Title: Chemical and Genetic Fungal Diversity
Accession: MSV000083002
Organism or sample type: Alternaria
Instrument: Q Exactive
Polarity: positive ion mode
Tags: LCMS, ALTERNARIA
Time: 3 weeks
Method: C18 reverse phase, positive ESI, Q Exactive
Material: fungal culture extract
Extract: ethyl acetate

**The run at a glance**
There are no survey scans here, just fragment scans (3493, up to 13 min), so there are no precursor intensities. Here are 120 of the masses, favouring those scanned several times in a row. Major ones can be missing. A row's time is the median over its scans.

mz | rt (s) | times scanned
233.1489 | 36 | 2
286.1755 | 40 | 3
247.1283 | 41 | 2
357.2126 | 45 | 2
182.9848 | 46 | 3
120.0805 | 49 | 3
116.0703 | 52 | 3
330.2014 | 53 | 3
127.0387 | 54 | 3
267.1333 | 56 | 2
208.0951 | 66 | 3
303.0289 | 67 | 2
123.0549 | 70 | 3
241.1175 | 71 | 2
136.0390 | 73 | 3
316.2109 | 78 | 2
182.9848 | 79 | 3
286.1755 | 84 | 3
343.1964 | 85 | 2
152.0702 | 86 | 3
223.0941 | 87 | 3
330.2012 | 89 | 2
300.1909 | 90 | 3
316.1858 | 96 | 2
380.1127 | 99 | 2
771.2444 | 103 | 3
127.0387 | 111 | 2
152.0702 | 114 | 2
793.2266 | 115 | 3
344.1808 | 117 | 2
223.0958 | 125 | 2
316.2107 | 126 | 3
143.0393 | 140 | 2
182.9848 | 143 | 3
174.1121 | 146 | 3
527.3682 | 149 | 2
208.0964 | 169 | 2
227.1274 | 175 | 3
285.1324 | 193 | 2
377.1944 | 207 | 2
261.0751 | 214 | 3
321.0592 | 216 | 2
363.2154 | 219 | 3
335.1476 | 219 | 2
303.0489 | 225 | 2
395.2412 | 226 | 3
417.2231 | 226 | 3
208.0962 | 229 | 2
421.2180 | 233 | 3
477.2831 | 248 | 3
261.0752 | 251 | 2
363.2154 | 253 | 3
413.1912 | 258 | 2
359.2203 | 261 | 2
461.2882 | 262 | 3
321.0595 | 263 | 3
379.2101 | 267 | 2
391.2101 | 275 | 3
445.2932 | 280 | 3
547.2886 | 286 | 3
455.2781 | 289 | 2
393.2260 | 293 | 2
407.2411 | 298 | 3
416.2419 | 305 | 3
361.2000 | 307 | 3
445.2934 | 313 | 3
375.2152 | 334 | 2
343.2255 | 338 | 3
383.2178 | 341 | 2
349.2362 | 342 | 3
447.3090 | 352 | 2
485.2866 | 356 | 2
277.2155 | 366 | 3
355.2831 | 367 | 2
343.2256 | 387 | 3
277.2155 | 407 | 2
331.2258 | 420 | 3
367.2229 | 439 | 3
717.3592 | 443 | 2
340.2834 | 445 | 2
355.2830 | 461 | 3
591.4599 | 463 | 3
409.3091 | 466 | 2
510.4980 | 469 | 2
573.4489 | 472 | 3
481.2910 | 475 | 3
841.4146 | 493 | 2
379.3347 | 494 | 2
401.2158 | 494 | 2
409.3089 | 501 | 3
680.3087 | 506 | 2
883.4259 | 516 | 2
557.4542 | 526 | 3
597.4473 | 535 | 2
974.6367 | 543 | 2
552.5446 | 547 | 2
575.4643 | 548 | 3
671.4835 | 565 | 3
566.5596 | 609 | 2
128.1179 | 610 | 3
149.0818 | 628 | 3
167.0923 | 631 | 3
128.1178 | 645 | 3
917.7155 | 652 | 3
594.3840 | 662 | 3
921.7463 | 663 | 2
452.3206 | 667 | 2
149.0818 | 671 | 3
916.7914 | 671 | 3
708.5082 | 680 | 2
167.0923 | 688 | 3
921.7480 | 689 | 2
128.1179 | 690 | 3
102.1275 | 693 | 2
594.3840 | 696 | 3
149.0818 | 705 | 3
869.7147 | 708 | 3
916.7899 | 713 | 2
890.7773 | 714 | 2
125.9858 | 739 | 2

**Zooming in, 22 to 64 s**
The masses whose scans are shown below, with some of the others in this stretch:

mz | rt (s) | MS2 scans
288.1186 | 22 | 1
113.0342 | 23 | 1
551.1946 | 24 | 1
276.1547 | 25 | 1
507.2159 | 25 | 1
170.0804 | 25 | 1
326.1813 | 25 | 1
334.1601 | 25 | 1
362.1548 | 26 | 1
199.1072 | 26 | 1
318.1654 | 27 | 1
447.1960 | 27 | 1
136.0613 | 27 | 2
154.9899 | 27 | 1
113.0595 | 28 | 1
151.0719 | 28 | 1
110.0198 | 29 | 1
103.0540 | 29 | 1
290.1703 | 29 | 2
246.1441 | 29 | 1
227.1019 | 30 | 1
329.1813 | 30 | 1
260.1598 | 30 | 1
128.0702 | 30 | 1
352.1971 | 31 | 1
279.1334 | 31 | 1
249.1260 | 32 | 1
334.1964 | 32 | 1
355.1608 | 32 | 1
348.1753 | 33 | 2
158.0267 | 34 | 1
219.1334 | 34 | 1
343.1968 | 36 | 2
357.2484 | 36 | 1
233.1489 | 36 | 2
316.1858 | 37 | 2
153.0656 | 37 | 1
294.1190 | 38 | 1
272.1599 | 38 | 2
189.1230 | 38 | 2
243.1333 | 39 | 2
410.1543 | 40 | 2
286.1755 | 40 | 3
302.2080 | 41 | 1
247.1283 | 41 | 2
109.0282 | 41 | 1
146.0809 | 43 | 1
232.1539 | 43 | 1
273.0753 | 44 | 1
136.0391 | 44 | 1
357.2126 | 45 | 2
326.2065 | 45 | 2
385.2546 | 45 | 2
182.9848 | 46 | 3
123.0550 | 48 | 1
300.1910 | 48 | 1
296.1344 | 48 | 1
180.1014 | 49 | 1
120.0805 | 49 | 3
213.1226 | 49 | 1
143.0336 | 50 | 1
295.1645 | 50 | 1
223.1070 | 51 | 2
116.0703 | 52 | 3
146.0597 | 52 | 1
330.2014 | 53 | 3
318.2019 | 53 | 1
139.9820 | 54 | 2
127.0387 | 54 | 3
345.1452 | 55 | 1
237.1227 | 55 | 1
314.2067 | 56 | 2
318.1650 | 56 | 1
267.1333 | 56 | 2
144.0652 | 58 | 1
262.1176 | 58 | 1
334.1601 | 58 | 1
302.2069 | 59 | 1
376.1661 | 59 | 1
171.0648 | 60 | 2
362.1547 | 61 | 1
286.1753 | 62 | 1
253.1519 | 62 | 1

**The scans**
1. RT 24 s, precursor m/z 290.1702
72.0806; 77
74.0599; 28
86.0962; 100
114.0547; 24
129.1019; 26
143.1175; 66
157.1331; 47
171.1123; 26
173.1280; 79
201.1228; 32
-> Fragments: 173.1280 C8H17N2O2+, 143.1175 C7H15N2O+, 86.0962 C5H12N+, 72.0806 C4H10N+. Ion C12H24N3O5+, likely [M+H]+ of C12H23N3O5; structure open.

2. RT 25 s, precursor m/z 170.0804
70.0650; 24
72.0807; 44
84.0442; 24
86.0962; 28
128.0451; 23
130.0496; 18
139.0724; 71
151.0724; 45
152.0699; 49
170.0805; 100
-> Neutral losses: H2O to 152.0699. Assigned ions: 152.0699 C8H10NO2+, 86.0962 C5H12N+, 72.0807 C4H10N+, 70.0650 C4H8N+. Best ion formula, uncertain: C8H12NO3+.

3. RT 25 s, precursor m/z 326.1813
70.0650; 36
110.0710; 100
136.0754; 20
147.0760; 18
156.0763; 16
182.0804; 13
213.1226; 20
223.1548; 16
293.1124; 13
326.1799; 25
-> Peaks explained: 110.0710 C5H8N3+, 70.0650 C4H8N+. Ion C14H24N5O4+, likely [M+H]+ of C14H23N5O4; structure open.
Candidates for C14H23N5O4 [M+H]+, with the chance of each:
CC(C)CC(N)C(=O)NC(Cc1cnc[nH]1)C(=O)NCC(=O)O (5%)
CC(C)CC(NC(=O)C(N)Cc1cnc[nH]1)C(=O)NCC(=O)O (5%)
other (90%)

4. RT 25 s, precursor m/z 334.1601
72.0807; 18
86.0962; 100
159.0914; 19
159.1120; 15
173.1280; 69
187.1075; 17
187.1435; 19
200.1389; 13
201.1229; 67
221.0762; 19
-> Assigned ions: 221.0762 C7H13N2O6+, 201.1229 C9H17N2O3+, 173.1280 C8H17N2O2+, 86.0962 C5H12N+. Ion C13H24N3O7+, likely [M+H]+ of C13H23N3O7; structure open.

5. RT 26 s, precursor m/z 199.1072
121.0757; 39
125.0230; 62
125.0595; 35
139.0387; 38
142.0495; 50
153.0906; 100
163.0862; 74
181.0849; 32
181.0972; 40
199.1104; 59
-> Neutral losses: H2O to 181.0972, 2 H2O to 163.0862. Ion C9H15N2O3+, likely [M+H]+ of C9H14N2O3; structure open.
Candidates for C9H14N2O3 [M+H]+, with the chance of each:
2-Methyl-3-(2',3',4'-trihydroxybutyl)pyrazine, Cc1nccnc1CC(O)C(O)CO (35%)
4-(6-methylpyrazin-2-yl)butane-1,2,3-triol, Cc1cncc(CC(O)C(O)CO)n1 (4%)
other (61%)

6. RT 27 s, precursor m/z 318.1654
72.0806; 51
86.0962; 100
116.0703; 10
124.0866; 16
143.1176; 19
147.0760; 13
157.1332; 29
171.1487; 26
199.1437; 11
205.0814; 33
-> Assigned ions: 86.0962 C5H12N+, 72.0806 C4H10N+. Ion C13H24N3O6+, likely [M+H]+ of C13H23N3O6; structure open.

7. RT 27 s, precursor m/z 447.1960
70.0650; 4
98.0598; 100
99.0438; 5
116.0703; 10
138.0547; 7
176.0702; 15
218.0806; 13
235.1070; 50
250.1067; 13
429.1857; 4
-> Peaks explained: 235.1070 C12H15N2O3+, 218.0806 C12H12NO3+, 176.0702 C10H10NO2+, 98.0598 C5H8NO+. Ion C19H31N2O10+, likely [M+H]+ of C19H30N2O10; structure open.

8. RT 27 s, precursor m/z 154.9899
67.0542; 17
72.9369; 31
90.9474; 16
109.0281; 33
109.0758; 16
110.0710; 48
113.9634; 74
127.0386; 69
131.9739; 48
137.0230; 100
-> Probably not a sample metabolite as such: iron adduct ion, FeC4H7N2O+.

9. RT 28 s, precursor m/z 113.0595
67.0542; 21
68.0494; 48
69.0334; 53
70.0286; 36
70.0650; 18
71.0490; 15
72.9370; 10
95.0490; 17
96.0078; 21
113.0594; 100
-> Neutral losses: H2O to 95.0490, C2H2O to 71.0490, CH2O2 to 67.0542. Low-mass fragments fit 95.0490 C6H7O+, 70.0286 C3H4NO+, 69.0334 C4H5O+, 68.0494 C4H6N+, 67.0542 C5H7+. No formula scored well. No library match.

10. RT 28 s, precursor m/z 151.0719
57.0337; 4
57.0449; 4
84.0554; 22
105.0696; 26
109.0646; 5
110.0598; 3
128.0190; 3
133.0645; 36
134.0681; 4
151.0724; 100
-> Best ion formula, uncertain: C7H12NaO2+. Another ion of the same compound would help confirm this.

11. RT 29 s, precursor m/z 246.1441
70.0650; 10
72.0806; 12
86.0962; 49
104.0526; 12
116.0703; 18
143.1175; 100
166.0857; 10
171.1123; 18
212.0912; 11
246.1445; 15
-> Fragment formulas: 143.1175 C7H15N2O+, 116.0703 C5H10NO2+, 86.0962 C5H12N+. Ion C10H20N3O4+, likely [M+H]+ of C10H19N3O4; structure open.

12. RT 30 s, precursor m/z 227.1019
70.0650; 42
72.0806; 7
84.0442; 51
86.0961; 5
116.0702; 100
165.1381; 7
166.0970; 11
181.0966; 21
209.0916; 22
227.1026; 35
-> Neutral losses: H2O (water) to 209.0916. Marker ions: 70.0650 pyrrolinium (proline/pyrrolidine immonium). C10H14N2O4, seen as [M+H]+. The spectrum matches PyroGlu-Pro, O=C1CCC(C(=O)N2CCCC2C(=O)O)N1 (MSI level 2).

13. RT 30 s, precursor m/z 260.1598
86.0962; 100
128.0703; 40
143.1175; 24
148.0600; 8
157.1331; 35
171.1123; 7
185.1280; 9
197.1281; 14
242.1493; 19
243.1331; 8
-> Assigned ions: 128.0703 C6H10NO2+, 86.0962 C5H12N+. Ion C11H22N3O4+, likely [M+H]+ of C11H21N3O4; structure open.

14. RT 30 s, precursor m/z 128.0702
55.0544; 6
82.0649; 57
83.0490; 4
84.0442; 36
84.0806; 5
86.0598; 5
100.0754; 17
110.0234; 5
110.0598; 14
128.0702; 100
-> Assigned ions: 100.0754 C5H10NO+, 84.0442 C4H6NO+, 82.0649 C5H8N+. Level 3: related to the [M+H-H2O]+ ion of 5-aminopentanoate, NCCCCC(=O)O, with +CO (+27.9949 Da). That gives C6H10NO2+. The link is tentative.

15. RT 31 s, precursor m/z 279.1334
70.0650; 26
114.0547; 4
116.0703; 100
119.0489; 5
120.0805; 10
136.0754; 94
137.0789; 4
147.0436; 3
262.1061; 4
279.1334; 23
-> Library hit: tyrosyl-proline; C14H18N2O4; [M+H]+; c1(O)ccc(CC(N)C(=O)N2CCCC2C(=O)O)cc1.

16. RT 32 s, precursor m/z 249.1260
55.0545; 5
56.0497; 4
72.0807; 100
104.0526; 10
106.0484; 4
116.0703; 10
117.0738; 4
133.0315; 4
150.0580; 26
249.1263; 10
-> [M+H]+ of C10H20N2O3S; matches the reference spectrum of CSCCC(NC(=O)C(N)C(C)C)C(=O)O.

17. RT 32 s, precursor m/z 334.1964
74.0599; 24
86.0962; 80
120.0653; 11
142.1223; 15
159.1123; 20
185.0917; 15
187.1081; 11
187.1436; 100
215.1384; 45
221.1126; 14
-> Fragment formulas: 187.1436 C9H19N2O2+, 86.0962 C5H12N+. Ion C14H28N3O6+, likely [M+H]+ of C14H27N3O6; structure open.
Candidates for C14H27N3O6 [M+H]+, with the chance of each:
Thr-Leu-Thr, CC(C)CC(NC(=O)C(N)C(C)O)C(=O)NC(C(=O)O)C(C)O (19%)
Thr-Ile-Thr, CCC(C)C(NC(=O)C(N)C(C)O)C(=O)NC(C(=O)O)C(C)O (11%)
other (70%)

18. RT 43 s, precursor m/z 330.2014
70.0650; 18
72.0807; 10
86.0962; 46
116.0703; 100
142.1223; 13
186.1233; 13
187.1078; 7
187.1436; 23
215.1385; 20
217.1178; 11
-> Fragments: 116.0703 C5H10NO2+, 86.0962 C5H12N+. Ion C15H28N3O5+, likely [M+H]+ of C15H27N3O5; structure open. Likely class: Carboxylic acids and derivatives.
Candidates for C15H27N3O5 [M+H]+, with the chance of each:
Ile-Thr-Pro, CCC(C)C(N)C(=O)NC(C(=O)N1CCCC1C(=O)O)C(C)O (9%)
Leu-Thr-Pro, CC(C)CC(N)C(=O)NC(C(=O)N1CCCC1C(=O)O)C(C)O (7%)
other (84%)

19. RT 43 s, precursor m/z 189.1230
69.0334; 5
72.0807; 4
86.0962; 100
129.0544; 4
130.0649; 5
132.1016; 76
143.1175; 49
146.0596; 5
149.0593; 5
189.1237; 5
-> Assigned product ions: 143.1175 C7H15N2O+, 132.1016 C6H14NO2+, 86.0962 C5H12N+, 69.0334 C4H5O+. Ion C8H17N2O3+, likely [M+H]+ of C8H16N2O3; structure open.
Candidates for C8H16N2O3 [M+H]+, with the chance of each:
Gly-Ile, CCC(C)C(NC(=O)CN)C(=O)O (15%)
Gly-Leu, CC(C)CC(NC(=O)CN)C(=O)O (12%)
other (73%)

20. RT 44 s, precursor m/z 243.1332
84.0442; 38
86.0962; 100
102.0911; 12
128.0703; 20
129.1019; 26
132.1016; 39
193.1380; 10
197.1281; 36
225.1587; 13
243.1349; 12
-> Peaks explained: 197.1281 C10H17N2O2+, 132.1016 C6H14NO2+, 86.0962 C5H12N+, 84.0442 C4H6NO+. Composition C11H19N2O4+; not identified further.

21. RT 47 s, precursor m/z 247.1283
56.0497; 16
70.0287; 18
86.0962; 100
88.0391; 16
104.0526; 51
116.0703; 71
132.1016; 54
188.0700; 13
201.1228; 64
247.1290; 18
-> Fragment formulas: 201.1228 C9H17N2O3+, 132.1016 C6H14NO2+, 116.0703 C5H10NO2+, 88.0391 C3H6NO2+, 86.0962 C5H12N+, 70.0287 C3H4NO+. [M+H]+ of C10H18N2O5. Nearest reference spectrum aspartylleucine, CC(C)CC(NC(=O)C(N)CC(=O)O)C(=O)O; the fit is partial, so an isomer is as likely.

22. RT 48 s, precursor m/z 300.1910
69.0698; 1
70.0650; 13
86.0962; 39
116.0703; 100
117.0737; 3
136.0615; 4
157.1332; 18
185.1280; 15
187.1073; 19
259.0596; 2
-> Fragment formulas: 187.1073 C8H15N2O3+, 157.1332 C8H17N2O+, 116.0703 C5H10NO2+, 86.0962 C5H12N+. Ion C14H26N3O4+, likely [M+H]+ of C14H25N3O4; structure open.
Candidates for C14H25N3O4 [M+H]+, with the chance of each:
Ala-Ile-Pro, CCC(C)C(NC(=O)C(C)N)C(=O)N1CCCC1C(=O)O (11%)
Ala-Leu-Pro, CC(C)CC(NC(=O)C(C)N)C(=O)N1CCCC1C(=O)O (9%)
other (80%)

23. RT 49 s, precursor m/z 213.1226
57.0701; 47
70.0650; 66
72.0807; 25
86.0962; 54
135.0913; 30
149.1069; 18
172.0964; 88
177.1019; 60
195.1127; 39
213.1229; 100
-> Peaks explained: 177.1019 C10H13N2O+, 172.0964 C8H14NO3+, 70.0650 C4H8N+. Composition C10H17N2O3+; not identified further.

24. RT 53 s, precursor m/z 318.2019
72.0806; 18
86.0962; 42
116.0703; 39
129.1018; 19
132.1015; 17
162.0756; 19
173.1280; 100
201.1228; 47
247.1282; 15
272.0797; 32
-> Fragments: 201.1228 C9H17N2O3+, 173.1280 C8H17N2O2+, 162.0756 C6H12NO4+, 129.1018 C6H13N2O+, 116.0703 C5H10NO2+, 86.0962 C5H12N+. Ion C14H28N3O5+, likely [M+H]+ of C14H27N3O5; structure open. Likely class: Polypeptides.
Candidates for C14H27N3O5 [M+H]+, with the chance of each:
Thr-Val-Val, CC(C)C(NC(=O)C(NC(=O)C(N)C(C)O)C(C)C)C(=O)O (15%)
Ser-Leu-Val, CC(C)CC(NC(=O)C(N)CO)C(=O)NC(C(=O)O)C(C)C (3%)
other (82%)

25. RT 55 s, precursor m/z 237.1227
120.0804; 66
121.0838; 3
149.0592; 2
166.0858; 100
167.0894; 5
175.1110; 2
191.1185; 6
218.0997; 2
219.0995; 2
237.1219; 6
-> Assigned product ions: 166.0858 C9H12NO2+, 120.0804 C8H10N+. Ion C12H17N2O3+, likely [M+H]+ of C12H16N2O3; structure open. Likely class: Carboxylic acids and derivatives.
Candidates for C12H16N2O3 [M+H]+, with the chance of each:
Ala-phe, CC(N)C(=O)NC(Cc1ccccc1)C(=O)O (30%)
other (70%)

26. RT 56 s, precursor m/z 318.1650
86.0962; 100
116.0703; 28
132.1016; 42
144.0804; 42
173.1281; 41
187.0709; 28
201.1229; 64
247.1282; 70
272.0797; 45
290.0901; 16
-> Fragment formulas: 247.1282 C10H19N2O5+, 201.1229 C9H17N2O3+, 144.0804 C10H10N+, 86.0962 C5H12N+. Ion C13H24N3O6+, likely [M+H]+ of C13H23N3O6; structure open.
Candidates for C13H23N3O6 [M+H]+, with the chance of each:
Ala-Asp-Ile, CCC(C)C(NC(=O)C(CC(=O)O)NC(=O)C(C)N)C(=O)O (8%)
Ala-Asp-Leu, CC(C)CC(NC(=O)C(CC(=O)O)NC(=O)C(C)N)C(=O)O (6%)
other (86%)

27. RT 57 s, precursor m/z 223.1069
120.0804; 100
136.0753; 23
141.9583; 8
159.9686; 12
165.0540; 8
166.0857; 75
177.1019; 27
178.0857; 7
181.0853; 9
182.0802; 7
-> Peaks explained: 166.0857 C9H12NO2+, 120.0804 C8H10N+. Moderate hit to Glycyl-L-phenylalanine, NCC(=O)NC(Cc1ccccc1)C(=O)O; C11H14N2O3 as [M+H]+. The formula is firmer than the structure.

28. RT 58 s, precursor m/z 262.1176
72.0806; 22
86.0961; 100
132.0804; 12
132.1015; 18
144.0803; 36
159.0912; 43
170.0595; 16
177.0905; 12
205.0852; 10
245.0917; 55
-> Neutral losses: NH3 to 245.0917. Fragment formulas: 245.0917 C13H13N2O3+, 86.0961 C5H12N+. Likely Trp-gly, NC(Cc1c[nH]c2ccccc12)C(=O)NCC(=O)O or a close isomer (C13H15N3O3, [M+H]+).

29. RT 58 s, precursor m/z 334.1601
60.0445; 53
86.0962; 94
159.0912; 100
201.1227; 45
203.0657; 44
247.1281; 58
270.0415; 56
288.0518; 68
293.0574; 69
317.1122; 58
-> Assigned ions: 247.1281 C10H19N2O5+, 203.0657 C7H11N2O5+, 201.1227 C9H17N2O3+, 159.0912 C10H11N2+, 86.0962 C5H12N+, 60.0445 C2H6NO+. Best ion formula, uncertain: C13H24N3O7+.
Candidates for C13H23N3O7 [M+H]+, with the chance of each:
Ser-Asp-Leu, CC(C)CC(NC(=O)C(CC(=O)O)NC(=O)C(N)CO)C(=O)O (15%)
Ser-Asp-Ile, CCC(C)C(NC(=O)C(CC(=O)O)NC(=O)C(N)CO)C(=O)O (7%)
Ile-Asp-Ser, CCC(C)C(N)C(=O)NC(CC(=O)O)C(=O)NC(CO)C(=O)O (6%)
Leu-Ser-Asp, CC(C)CC(N)C(=O)NC(CO)C(=O)NC(CC(=O)O)C(=O)O (3%)
other (69%)

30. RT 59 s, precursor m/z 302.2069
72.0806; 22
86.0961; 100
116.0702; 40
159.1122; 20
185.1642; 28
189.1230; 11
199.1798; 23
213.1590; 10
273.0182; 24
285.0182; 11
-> Assigned ions: 199.1798 C11H23N2O+, 185.1642 C10H21N2O+, 116.0702 C5H10NO2+, 86.0961 C5H12N+. Ion C14H28N3O4+, likely [M+H]+ of C14H27N3O4; structure open.

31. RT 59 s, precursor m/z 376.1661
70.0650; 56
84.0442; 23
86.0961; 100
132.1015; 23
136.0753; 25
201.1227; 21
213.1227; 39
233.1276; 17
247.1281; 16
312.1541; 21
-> Low-mass fragments fit 136.0753 C8H10NO+, 132.1015 C6H14NO2+, 86.0961 C5H12N+, 84.0442 C4H6NO+, 70.0650 C4H8N+. Often a marker: 136.0753 (tyrosine immonium), 86.0961 (leucine or isoleucine immonium), 84.0442 (glutamate or glutamine fragment); isomers are possible. Tentative formulas, best first: C19H23FN3O4+, score 0.31. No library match.

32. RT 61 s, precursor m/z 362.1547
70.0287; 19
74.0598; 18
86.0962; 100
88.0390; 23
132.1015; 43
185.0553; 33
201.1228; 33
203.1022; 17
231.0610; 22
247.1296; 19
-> Peaks explained: 201.1228 C9H17N2O3+, 185.0553 C7H9N2O4+, 132.1015 C6H14NO2+, 86.0962 C5H12N+. Ion C14H24N3O8+, likely [M+H]+ of C14H23N3O8; structure open.
Candidates for C14H23N3O8 [M+H]+, with the chance of each:
Asp-Asp-Leu, CC(C)CC(NC(=O)C(CC(=O)O)NC(=O)C(N)CC(=O)O)C(=O)O (8%)
Asp-Asp-Ile, CCC(C)C(NC(=O)C(CC(=O)O)NC(=O)C(N)CC(=O)O)C(=O)O (7%)
other (85%)

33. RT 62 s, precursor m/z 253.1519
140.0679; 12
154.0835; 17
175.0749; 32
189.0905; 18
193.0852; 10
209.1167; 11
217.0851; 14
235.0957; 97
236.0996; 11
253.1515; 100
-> Best ion formula, uncertain: C11H22N2NaO3+. Another ion of the same compound would help confirm this. Some main peaks are unassigned, so the spectrum may be mixed.

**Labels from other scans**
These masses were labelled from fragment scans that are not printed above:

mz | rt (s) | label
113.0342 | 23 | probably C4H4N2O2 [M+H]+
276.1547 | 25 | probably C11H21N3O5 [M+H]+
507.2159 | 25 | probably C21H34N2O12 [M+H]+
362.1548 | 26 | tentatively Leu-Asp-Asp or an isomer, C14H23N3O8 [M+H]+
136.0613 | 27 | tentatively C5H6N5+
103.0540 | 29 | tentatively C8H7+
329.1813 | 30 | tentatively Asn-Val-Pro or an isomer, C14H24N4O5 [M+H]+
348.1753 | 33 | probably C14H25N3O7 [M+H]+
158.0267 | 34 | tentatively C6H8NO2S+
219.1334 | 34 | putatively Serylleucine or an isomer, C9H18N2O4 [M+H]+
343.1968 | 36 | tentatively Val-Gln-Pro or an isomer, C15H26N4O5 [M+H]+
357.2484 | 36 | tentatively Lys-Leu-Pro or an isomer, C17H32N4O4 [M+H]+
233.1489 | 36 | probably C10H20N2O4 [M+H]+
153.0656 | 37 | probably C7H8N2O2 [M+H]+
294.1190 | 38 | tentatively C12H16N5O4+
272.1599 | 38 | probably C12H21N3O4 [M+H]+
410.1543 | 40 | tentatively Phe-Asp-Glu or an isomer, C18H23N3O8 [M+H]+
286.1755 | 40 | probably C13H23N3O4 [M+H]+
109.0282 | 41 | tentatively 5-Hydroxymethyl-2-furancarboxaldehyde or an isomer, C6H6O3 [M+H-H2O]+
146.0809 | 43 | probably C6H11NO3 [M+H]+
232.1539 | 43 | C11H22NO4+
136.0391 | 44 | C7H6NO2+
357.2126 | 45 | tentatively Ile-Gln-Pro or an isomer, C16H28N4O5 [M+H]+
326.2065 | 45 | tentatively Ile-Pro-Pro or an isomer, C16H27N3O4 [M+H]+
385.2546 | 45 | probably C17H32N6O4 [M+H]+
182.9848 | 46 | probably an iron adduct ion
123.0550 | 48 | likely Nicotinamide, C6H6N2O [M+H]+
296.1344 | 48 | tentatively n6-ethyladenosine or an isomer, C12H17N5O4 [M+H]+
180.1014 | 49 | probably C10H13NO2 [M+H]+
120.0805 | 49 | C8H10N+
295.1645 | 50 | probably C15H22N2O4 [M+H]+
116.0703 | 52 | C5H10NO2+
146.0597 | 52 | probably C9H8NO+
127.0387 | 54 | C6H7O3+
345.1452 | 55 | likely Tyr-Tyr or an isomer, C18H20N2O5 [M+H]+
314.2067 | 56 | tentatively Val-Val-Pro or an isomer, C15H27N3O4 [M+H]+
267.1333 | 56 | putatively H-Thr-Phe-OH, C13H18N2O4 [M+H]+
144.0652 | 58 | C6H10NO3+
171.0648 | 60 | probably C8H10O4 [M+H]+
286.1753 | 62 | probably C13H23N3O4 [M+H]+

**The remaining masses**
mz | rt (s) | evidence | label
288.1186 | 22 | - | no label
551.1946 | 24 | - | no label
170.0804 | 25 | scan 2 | tentatively C8H12NO3+
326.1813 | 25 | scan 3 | probably C14H23N5O4 [M+H]+
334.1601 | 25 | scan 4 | probably C13H23N3O7 [M+H]+
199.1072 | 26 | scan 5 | probably C9H14N2O3 [M+H]+
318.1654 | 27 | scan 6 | probably C13H23N3O6 [M+H]+
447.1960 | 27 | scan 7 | probably C19H30N2O10 [M+H]+
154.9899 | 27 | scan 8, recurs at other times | probably an iron adduct ion (perhaps background, or a peak's tail)
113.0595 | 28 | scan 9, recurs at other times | no label (perhaps background, or a peak's tail)
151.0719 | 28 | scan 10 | tentatively C7H12NaO2+
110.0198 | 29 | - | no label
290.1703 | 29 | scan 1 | probably C12H23N3O5 [M+H]+
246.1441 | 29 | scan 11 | probably C10H19N3O4 [M+H]+
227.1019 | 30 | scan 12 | putatively PyroGlu-Pro, C10H14N2O4 [M+H]+
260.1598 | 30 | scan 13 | probably C11H21N3O4 [M+H]+
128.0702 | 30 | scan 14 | C6H10NO2+
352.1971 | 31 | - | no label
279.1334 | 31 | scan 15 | putatively tyrosyl-proline, C14H18N2O4 [M+H]+
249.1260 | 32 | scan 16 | putatively CSCCC(NC(=O)C(N)C(C)C)C(=O)O, C10H20N2O3S [M+H]+
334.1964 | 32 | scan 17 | probably C14H27N3O6 [M+H]+
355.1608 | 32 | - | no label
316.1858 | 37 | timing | probably [M+H-H2O]+ of the molecule that gives 334.1964 (C14H27N3O6)
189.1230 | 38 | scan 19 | probably C8H16N2O3 [M+H]+
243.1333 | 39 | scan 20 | C11H19N2O4+
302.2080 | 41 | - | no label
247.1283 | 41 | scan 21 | tentatively aspartylleucine or an isomer, C10H18N2O5 [M+H]+
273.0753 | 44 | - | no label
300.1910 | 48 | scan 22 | probably C14H25N3O4 [M+H]+
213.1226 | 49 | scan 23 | C10H17N2O3+
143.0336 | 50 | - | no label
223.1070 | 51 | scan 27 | tentatively Glycyl-L-phenylalanine or an isomer, C11H14N2O3 [M+H]+
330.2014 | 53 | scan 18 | probably C15H27N3O5 [M+H]+
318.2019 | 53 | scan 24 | probably C14H27N3O5 [M+H]+
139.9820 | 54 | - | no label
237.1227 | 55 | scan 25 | probably C12H16N2O3 [M+H]+
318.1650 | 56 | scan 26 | probably C13H23N3O6 [M+H]+
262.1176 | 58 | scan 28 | likely Trp-gly or an isomer, C13H15N3O3 [M+H]+
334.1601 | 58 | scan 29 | tentatively C13H24N3O7+
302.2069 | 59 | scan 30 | probably C14H27N3O4 [M+H]+
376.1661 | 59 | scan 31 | no label
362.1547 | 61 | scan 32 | probably C14H23N3O8 [M+H]+
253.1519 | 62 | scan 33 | tentatively C11H22N2NaO3+ (the spectrum may be mixed)

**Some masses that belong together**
- At 32 s, 2 masses probably come from one molecule, C14H27N3O6: 334.1964 [M+H]+ and 316.1858 [M+H-H2O]+.